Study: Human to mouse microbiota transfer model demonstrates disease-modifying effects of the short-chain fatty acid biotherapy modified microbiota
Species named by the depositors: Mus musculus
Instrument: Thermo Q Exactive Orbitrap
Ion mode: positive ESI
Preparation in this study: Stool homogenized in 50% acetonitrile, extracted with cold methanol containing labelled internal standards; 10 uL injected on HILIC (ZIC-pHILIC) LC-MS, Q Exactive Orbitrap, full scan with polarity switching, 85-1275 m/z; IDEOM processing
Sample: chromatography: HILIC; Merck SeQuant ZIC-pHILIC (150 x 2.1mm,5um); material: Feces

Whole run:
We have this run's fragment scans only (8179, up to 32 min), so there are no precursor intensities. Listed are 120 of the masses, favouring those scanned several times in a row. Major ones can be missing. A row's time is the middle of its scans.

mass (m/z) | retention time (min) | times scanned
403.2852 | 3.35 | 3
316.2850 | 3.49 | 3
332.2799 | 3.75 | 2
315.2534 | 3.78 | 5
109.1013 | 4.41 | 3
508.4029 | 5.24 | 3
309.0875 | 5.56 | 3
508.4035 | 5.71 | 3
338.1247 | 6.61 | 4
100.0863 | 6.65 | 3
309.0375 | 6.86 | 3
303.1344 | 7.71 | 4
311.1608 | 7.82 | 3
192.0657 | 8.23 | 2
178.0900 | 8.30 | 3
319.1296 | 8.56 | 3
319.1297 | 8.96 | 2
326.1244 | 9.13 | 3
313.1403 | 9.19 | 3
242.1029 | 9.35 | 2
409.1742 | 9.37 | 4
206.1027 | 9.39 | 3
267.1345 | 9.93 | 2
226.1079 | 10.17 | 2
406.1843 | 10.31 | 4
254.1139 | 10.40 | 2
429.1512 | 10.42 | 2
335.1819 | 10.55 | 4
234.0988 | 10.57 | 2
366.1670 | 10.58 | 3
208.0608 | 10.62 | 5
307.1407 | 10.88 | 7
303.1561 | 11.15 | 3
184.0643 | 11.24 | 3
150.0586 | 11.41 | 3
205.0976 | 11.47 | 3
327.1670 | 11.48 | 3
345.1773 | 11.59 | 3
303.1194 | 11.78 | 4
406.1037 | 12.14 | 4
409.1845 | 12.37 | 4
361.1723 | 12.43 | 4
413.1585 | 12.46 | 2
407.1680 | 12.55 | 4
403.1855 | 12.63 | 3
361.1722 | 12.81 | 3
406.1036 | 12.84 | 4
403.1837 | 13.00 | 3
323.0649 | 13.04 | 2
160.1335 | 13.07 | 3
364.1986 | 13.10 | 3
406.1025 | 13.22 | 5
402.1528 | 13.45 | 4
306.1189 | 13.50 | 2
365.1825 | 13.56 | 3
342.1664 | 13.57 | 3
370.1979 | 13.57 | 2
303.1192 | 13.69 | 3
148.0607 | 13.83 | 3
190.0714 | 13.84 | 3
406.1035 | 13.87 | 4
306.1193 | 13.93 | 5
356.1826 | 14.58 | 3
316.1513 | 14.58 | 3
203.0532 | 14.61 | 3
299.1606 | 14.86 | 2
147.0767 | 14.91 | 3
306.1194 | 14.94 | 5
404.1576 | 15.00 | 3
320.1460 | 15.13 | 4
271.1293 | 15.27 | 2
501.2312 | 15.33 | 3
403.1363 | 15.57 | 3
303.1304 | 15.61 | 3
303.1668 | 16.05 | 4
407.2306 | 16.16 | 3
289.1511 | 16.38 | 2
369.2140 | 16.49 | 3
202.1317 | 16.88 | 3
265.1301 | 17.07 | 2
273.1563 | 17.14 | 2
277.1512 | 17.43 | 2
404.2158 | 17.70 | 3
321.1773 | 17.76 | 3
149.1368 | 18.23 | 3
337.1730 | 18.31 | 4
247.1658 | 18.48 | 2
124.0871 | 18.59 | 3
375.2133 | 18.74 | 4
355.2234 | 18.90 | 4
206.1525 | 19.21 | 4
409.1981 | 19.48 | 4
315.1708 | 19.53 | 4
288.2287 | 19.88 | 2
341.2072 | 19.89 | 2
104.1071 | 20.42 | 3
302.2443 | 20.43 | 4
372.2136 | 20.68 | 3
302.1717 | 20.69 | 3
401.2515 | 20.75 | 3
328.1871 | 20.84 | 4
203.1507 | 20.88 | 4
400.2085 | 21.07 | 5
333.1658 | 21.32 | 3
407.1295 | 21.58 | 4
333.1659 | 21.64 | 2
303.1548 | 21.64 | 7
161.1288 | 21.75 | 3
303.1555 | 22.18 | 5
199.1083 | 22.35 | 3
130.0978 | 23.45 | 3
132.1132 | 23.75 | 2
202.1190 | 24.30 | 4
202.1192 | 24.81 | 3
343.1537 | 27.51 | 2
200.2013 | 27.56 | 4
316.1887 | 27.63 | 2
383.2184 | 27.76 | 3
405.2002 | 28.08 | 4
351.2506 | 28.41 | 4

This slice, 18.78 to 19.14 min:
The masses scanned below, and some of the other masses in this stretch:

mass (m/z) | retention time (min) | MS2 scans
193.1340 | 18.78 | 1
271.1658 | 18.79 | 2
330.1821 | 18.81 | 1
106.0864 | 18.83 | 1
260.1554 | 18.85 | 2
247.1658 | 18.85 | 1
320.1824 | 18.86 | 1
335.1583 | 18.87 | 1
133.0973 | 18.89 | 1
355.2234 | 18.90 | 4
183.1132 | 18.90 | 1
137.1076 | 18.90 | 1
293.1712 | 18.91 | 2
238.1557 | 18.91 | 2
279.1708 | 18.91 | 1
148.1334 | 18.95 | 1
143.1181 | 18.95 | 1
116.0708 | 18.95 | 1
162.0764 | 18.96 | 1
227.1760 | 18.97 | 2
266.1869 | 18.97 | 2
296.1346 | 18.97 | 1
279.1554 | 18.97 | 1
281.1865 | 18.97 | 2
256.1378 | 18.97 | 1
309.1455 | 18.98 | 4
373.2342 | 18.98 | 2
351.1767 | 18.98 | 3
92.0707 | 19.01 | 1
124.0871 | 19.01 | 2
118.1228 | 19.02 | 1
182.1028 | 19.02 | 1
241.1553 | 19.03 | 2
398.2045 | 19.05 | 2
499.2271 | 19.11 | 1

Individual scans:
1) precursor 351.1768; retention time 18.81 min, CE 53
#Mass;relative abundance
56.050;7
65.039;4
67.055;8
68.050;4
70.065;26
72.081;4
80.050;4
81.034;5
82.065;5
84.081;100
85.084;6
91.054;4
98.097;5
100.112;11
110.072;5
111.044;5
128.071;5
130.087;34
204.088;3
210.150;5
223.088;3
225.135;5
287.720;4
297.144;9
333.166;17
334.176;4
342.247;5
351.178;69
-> C14H27N2O8+; most likely C14H26N2O8 as [M+H]+. No structure assigned.
Fragment ions: 56.050: C3H6N+; 67.055: C5H7+; 68.050: C4H6N+; 70.065: C4H8N+; 72.081: C4H10N+; 81.034: C5H5O+; 82.065: C5H8N+; 84.081: C5H10N+; 91.054: C7H7+; 98.097: C6H12N+; 100.112: C6H14N+; 111.044: C6H7O2+; 128.071: C6H10NO2+; 130.087: C6H12NO2+; 297.144: C14H21N2O5+ (loss of 3 H2O); 333.166: C14H25N2O7+ (loss of H2O); 351.178: C14H27N2O8+ (precursor)

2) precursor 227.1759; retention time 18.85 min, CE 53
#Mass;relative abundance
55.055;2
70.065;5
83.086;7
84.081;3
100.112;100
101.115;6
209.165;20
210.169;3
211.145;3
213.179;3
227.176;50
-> Composition C12H23N2O2+; not identified further.
Fragment ions: 70.065: C4H8N+; 83.086: C6H11+; 100.112: C6H14N+; 209.165: C12H21N2O+ (loss of H2O); 227.176: C12H23N2O2+ (precursor)

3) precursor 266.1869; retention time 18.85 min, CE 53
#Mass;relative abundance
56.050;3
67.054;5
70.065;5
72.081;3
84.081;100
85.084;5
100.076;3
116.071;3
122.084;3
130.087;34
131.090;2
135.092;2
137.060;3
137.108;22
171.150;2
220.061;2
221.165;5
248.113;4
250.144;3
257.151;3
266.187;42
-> Composition C14H24N3O2+; not identified further. Likely class: Carboxylic acids and derivatives.
Fragment ions: 67.054: C5H7+; 70.065: C4H8N+; 84.081: C5H10N+; 130.087: C6H12NO2+; 137.108: C8H13N2+; 221.165: C13H21N2O+ (loss of CH3NO); 266.187: C14H24N3O2+ (precursor)

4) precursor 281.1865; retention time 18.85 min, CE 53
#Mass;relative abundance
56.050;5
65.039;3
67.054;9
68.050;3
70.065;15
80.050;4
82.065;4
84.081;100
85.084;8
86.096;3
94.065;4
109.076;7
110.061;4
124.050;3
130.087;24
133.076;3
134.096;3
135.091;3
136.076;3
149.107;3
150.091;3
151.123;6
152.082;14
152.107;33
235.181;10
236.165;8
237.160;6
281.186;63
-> Composition C15H25N2O3+; not identified further.
Fragment ions: 56.050: C3H6N+; 67.054: C5H7+; 70.065: C4H8N+; 82.065: C5H8N+; 84.081: C5H10N+; 109.076: C6H9N2+; 130.087: C6H12NO2+; 151.123: C9H15N2+; 152.107: C9H14NO+; 235.181: C14H23N2O+ (loss of CH2O2); 236.165: C14H22NO2+ (loss of CH3NO); 237.160: C13H21N2O2+ (loss of C2H4O); 281.186: C15H25N2O3+ (precursor)

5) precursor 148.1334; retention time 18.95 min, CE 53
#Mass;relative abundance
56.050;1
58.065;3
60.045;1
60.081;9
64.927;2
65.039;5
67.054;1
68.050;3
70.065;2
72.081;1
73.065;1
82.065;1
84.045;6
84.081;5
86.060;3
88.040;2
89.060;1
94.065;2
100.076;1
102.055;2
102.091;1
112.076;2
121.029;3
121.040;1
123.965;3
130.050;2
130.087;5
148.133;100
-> Tentative composition C7H18NO2+.
Fragment ions: 56.050: C3H6N+; 58.065: C3H8N+ (loss of C4H10O2); 60.045: C2H6NO+ (loss of C5H12O); 60.081: C3H10N+ (loss of C4H8O2); 65.039: C5H5+; 67.054: C5H7+; 68.050: C4H6N+; 70.065: C4H8N+; 72.081: C4H10N+ (loss of C3H8O2); 73.065: C4H9O+ (loss of C3H9NO); 82.065: C5H8N+; 84.081: C5H10N+; 86.060: C4H8NO+; 100.076: C5H10NO+; 102.091: C5H12NO+ (loss of C2H6O); 148.133: C7H18NO2+ (precursor)

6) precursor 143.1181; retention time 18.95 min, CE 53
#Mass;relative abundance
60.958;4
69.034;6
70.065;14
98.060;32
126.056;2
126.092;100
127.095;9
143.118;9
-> Likely 1-(3-aminopropyl)pyrrolidin-2-one, NCCCN1CCCC1=O (C7H14N2O, [M+H]+). Likely class: Pyrrolidines.
Candidates for C7H14N2O [M+H]+, with the chance of each: 1-(3-aminopropyl)pyrrolidin-2-one, NCCCN1CCCC1=O 0.76; not listed 0.24
Fragment ions: 69.034: C4H5O+ (loss of C3H10N2); 70.065: C4H8N+ pyrrolinium (proline/pyrrolidine immonium); 98.060: C5H8NO+ (loss of C2H7N); 126.092: C7H12NO+ (loss of NH3); 143.118: C7H15N2O+ (precursor)

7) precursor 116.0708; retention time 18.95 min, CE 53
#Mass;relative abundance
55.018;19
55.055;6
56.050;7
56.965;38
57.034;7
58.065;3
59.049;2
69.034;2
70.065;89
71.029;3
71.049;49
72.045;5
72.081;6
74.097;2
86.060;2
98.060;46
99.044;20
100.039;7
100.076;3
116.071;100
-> Composition C5H10NO2+; not identified further.
Fragment ions: 55.018: C3H3O+ (loss of C2H7NO); 55.055: C4H7+ (loss of CH3NO2); 56.050: C3H6N+ (loss of C2H4O2); 57.034: C3H5O+ (loss of C2H5NO); 70.065: C4H8N+ (loss of CH2O2); 71.049: C4H7O+ (loss of CH3NO); 72.045: C3H6NO+ (loss of C2H4O); 72.081: C4H10N+ (loss of CO2); 98.060: C5H8NO+ (loss of H2O); 99.044: C5H7O2+ (loss of NH3); 100.039: C4H6NO2+ (loss of CH4); 116.071: C5H10NO2+ (precursor)

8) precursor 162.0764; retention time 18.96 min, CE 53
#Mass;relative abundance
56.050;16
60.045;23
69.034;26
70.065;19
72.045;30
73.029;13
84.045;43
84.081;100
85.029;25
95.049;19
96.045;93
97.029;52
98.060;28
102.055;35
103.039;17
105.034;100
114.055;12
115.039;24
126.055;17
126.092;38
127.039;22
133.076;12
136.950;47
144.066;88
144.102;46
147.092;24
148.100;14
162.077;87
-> Composition C6H12NO4+; not identified further.
Fragment ions: 56.050: C3H6N+; 60.045: C2H6NO+; 69.034: C4H5O+ (loss of C2H7NO3); 70.065: C4H8N+ (loss of C2H4O4); 72.045: C3H6NO+ (loss of C3H6O3); 73.029: C3H5O2+ (loss of C3H7NO2); 84.045: C4H6NO+ (loss of C2H6O3); 84.081: C5H10N+ (loss of CH2O4); 85.029: C4H5O2+ (loss of C2H7NO2); 96.045: C5H6NO+; 97.029: C5H5O2+; 98.060: C5H8NO+ (loss of CH2O2 + H2O); 102.055: C4H8NO2+ (loss of C2H4O2); 103.039: C4H7O3+ (loss of C2H5NO); 114.055: C5H8NO2+ (loss of CH4O2); 115.039: C5H7O3+ (loss of CH5NO); 126.055: C6H8NO2+ (loss of 2 H2O); 127.039: C6H7O3+ (loss of H2O + NH3); 144.066: C6H10NO3+ (loss of H2O); 162.077: C6H12NO4+ (precursor)

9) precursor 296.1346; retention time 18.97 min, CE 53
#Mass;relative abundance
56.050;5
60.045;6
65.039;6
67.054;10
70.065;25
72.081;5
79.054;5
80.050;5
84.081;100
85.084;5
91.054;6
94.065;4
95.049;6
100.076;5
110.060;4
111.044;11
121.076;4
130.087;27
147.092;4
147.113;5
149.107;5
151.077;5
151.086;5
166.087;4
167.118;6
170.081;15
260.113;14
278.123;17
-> Tentative composition C11H22NO8+. The spectrum may be mixed.
Fragment ions: 56.050: C3H6N+; 60.045: C2H6NO+; 65.039: C5H5+; 67.054: C5H7+; 70.065: C4H8N+; 72.081: C4H10N+; 79.054: C6H7+; 80.050: C5H6N+; 84.081: C5H10N+; 91.054: C7H7+; 94.065: C6H8N+; 95.049: C6H7O+; 100.076: C5H10NO+; 110.060: C6H8NO+; 111.044: C6H7O2+; 130.087: C6H12NO2+; 166.087: C9H12NO2+; 170.081: C8H12NO3+; 260.113: C11H18NO6+ (loss of 2 H2O); 278.123: C11H20NO7+ (loss of H2O)

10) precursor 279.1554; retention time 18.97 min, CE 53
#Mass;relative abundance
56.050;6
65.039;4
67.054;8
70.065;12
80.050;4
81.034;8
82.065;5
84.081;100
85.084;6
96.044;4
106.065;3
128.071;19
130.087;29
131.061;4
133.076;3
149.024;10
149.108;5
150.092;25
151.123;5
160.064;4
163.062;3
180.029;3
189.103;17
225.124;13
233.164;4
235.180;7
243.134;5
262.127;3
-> Composition C11H23N2O6+; not identified further. Likely class: Carboxylic acids and derivatives.
Candidates for C11H22N2O6 [M+H]+, with the chance of each: NC(CCCCNCC(=O)C(O)C(O)CO)C(=O)O 0.20; not listed 0.80
Fragment ions: 56.050: C3H6N+; 65.039: C5H5+; 67.054: C5H7+; 70.065: C4H8N+; 81.034: C5H5O+; 82.065: C5H8N+; 84.081: C5H10N+; 128.071: C6H10NO2+; 130.087: C6H12NO2+; 131.061: C8H7N2+; 149.024: C8H5O3+; 149.108: C9H13N2+; 150.092: C9H12NO+; 151.123: C9H15N2+; 189.103: C11H13N2O+; 225.124: C11H17N2O3+ (loss of 3 H2O); 243.134: C11H19N2O4+ (loss of 2 H2O)

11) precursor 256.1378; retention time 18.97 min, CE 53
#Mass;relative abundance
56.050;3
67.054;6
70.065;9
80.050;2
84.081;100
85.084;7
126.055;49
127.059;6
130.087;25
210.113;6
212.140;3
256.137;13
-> Composition C12H19N2O4+; not identified further. Likely class: Carboxylic acids and derivatives. The selected precursor is its M+1 isotope peak.

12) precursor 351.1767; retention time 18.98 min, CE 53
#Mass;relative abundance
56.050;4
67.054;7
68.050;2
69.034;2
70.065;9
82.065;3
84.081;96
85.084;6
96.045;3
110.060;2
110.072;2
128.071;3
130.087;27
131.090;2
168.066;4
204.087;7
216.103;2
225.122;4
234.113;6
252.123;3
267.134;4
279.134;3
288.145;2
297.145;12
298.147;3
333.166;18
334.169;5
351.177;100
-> C14H27N2O8+; most likely C14H26N2O8 as [M+H]+. No structure assigned.
Fragment ions: 56.050: C3H6N+; 67.054: C5H7+; 70.065: C4H8N+; 84.081: C5H10N+; 130.087: C6H12NO2+; 204.087: C8H14NO5+; 234.113: C13H16NO3+; 297.145: C14H21N2O5+ (loss of 3 H2O); 333.166: C14H25N2O7+ (loss of H2O); 351.177: C14H27N2O8+ (precursor)

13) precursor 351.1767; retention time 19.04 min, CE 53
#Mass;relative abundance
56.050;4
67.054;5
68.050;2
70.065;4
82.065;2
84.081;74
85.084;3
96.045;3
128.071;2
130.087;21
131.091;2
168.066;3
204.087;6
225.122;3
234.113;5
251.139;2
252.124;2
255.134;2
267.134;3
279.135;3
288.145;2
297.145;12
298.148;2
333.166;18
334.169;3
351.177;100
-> C14H27N2O8+; most likely C14H26N2O8 as [M+H]+. No structure assigned.
Fragment ions: 56.050: C3H6N+; 67.054: C5H7+; 70.065: C4H8N+; 84.081: C5H10N+; 130.087: C6H12NO2+; 168.066: C8H10NO3+; 204.087: C8H14NO5+; 234.113: C13H16NO3+; 267.134: C13H19N2O4+; 279.135: C14H19N2O4+; 297.145: C14H21N2O5+ (loss of 3 H2O); 333.166: C14H25N2O7+ (loss of H2O); 351.177: C14H27N2O8+ (precursor)

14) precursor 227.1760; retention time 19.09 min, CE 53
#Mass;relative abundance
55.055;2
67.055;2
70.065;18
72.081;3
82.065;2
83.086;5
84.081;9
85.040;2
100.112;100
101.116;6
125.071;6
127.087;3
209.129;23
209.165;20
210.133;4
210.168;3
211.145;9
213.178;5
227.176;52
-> Composition C12H23N2O2+; not identified further.
Fragment ions: 70.065: C4H8N+; 83.086: C6H11+; 84.081: C5H10N+; 100.112: C6H14N+; 125.071: C6H9N2O+; 209.165: C12H21N2O+ (loss of H2O); 211.145: C11H19N2O2+ (loss of CH4); 227.176: C12H23N2O2+ (precursor)

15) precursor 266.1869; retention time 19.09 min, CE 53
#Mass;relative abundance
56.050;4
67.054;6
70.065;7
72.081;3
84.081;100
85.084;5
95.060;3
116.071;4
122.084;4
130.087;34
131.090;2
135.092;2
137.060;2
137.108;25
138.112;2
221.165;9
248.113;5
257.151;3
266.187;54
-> Composition C14H24N3O2+; not identified further. Likely class: Carboxylic acids and derivatives.
Fragment ions: 67.054: C5H7+; 70.065: C4H8N+; 84.081: C5H10N+; 130.087: C6H12NO2+; 137.108: C8H13N2+; 221.165: C13H21N2O+ (loss of CH3NO); 266.187: C14H24N3O2+ (precursor)

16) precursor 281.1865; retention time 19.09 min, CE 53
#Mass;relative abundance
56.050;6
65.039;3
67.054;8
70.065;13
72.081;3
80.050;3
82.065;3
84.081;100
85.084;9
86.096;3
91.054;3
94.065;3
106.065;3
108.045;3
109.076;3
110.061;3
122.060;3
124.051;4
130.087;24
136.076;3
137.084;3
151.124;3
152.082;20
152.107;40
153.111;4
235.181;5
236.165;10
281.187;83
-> Composition C15H25N2O3+; not identified further.
Fragment ions: 56.050: C3H6N+; 67.054: C5H7+; 70.065: C4H8N+; 84.081: C5H10N+; 130.087: C6H12NO2+; 152.107: C9H14NO+; 235.181: C14H23N2O+ (loss of CH2O2); 236.165: C14H22NO2+ (loss of CH3NO); 281.187: C15H25N2O3+ (precursor)

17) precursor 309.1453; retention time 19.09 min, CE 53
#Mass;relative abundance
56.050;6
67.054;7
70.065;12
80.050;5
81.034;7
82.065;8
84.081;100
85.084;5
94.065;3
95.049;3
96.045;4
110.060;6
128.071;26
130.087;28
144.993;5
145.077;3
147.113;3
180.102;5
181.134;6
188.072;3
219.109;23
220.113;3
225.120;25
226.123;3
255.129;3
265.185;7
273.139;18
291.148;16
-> Fragments with one fitting formula: 130.087 C6H12NO2+, 128.071 C6H10NO2+, 110.060 C6H8NO+, 84.081 C5H10N+, 82.065 C5H8N+, 81.034 C5H5O+, 80.050 C5H6N+, 70.065 C4H8N+, 67.054 C5H7+, 56.050 C3H6N+. Commonly read as 84.081 (lysine or pipecolate immonium), though other structures fit. Candidate ion formulas, none certain: C15H21N2O5+, score 0.09. The spectrum may be mixed.

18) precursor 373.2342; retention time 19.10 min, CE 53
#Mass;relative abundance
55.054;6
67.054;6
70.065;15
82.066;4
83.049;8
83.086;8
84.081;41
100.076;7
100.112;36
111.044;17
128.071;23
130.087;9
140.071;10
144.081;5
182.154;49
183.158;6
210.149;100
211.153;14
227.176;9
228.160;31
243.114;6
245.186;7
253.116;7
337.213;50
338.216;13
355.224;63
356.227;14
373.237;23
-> [M+H]+ of C18H32N2O6; a weak lead is O=C(O)CCCCC(=O)NCCCCCCNC(=O)CCCCC(=O)O or something close to it.
Candidates for C18H32N2O6 [M+H]+, with the chance of each: O=C(O)CCCCC(=O)NCCCCCCNC(=O)CCCCC(=O)O 0.44; not listed 0.56
Fragment ions: 55.054: C4H7+; 67.054: C5H7+; 70.065: C4H8N+; 82.066: C5H8N+; 83.049: C5H7O+; 83.086: C6H11+; 84.081: C5H10N+; 100.076: C5H10NO+; 100.112: C6H14N+; 111.044: C6H7O2+; 128.071: C6H10NO2+; 130.087: C6H12NO2+; 140.071: C7H10NO2+; 144.081: C10H10N+; 182.154: C11H20NO+; 210.149: C12H20NO2+; 227.176: C12H23N2O2+; 228.160: C12H22NO3+; 245.186: C12H25N2O3+; 337.213: C18H29N2O4+ (loss of 2 H2O); 355.224: C18H31N2O5+ (loss of H2O); 373.237: C18H33N2O6+ (precursor)

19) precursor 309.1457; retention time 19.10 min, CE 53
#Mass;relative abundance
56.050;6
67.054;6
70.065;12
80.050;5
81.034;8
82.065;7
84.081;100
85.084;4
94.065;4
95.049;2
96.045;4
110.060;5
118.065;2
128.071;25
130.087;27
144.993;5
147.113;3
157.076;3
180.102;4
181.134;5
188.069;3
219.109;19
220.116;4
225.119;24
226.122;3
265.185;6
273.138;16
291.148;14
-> Fragments with one fitting formula: 130.087 C6H12NO2+, 128.071 C6H10NO2+, 110.060 C6H8NO+, 84.081 C5H10N+, 82.065 C5H8N+, 81.034 C5H5O+, 70.065 C4H8N+, 67.054 C5H7+, 56.050 C3H6N+. Commonly read as 84.081 (lysine or pipecolate immonium), though other structures fit. The spectrum may be mixed.

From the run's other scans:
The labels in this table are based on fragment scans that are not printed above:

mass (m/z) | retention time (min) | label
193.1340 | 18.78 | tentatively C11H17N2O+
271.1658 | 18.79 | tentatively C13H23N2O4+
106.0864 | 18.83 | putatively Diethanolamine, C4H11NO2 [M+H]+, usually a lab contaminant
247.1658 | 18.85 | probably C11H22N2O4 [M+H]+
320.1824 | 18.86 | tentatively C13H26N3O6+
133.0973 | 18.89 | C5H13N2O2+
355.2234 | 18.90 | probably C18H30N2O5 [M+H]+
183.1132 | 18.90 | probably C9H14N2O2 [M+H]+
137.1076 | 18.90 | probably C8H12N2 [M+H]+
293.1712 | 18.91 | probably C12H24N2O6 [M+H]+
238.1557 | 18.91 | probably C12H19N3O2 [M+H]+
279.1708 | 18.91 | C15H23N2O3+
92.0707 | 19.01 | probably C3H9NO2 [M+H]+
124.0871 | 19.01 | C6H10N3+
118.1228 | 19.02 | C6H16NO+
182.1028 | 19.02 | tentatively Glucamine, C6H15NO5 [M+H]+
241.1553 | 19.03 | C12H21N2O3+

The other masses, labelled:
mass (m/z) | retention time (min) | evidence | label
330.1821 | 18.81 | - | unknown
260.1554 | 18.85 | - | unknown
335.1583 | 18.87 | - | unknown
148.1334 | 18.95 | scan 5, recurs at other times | tentatively C7H18NO2+ (perhaps background, or a peak's tail)
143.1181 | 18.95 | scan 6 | likely 1-(3-aminopropyl)pyrrolidin-2-one, C7H14N2O [M+H]+
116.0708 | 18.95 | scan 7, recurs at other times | C5H10NO2+ (perhaps background, or a peak's tail)
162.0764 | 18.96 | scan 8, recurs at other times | C6H12NO4+ (perhaps background, or a peak's tail)
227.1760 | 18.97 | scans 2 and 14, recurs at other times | C12H23N2O2+ (perhaps background, or a peak's tail)
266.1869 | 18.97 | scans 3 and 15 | C14H24N3O2+
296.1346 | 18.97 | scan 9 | tentatively C11H22NO8+ (the spectrum may be mixed)
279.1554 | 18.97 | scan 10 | C11H23N2O6+
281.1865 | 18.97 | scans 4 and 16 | C15H25N2O3+
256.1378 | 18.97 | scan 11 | perhaps an isotope peak of C12H19N2O4+
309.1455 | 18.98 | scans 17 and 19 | unknown
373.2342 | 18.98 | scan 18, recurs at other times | tentatively O=C(O)CCCCC(=O)NCCCCCCNC(=O)CCCCC(=O)O or an isomer, C18H32N2O6 [M+H]+, usually a lab contaminant (perhaps background, or a peak's tail)
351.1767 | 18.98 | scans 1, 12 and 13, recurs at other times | probably C14H26N2O8 [M+H]+ (perhaps background, or a peak's tail)
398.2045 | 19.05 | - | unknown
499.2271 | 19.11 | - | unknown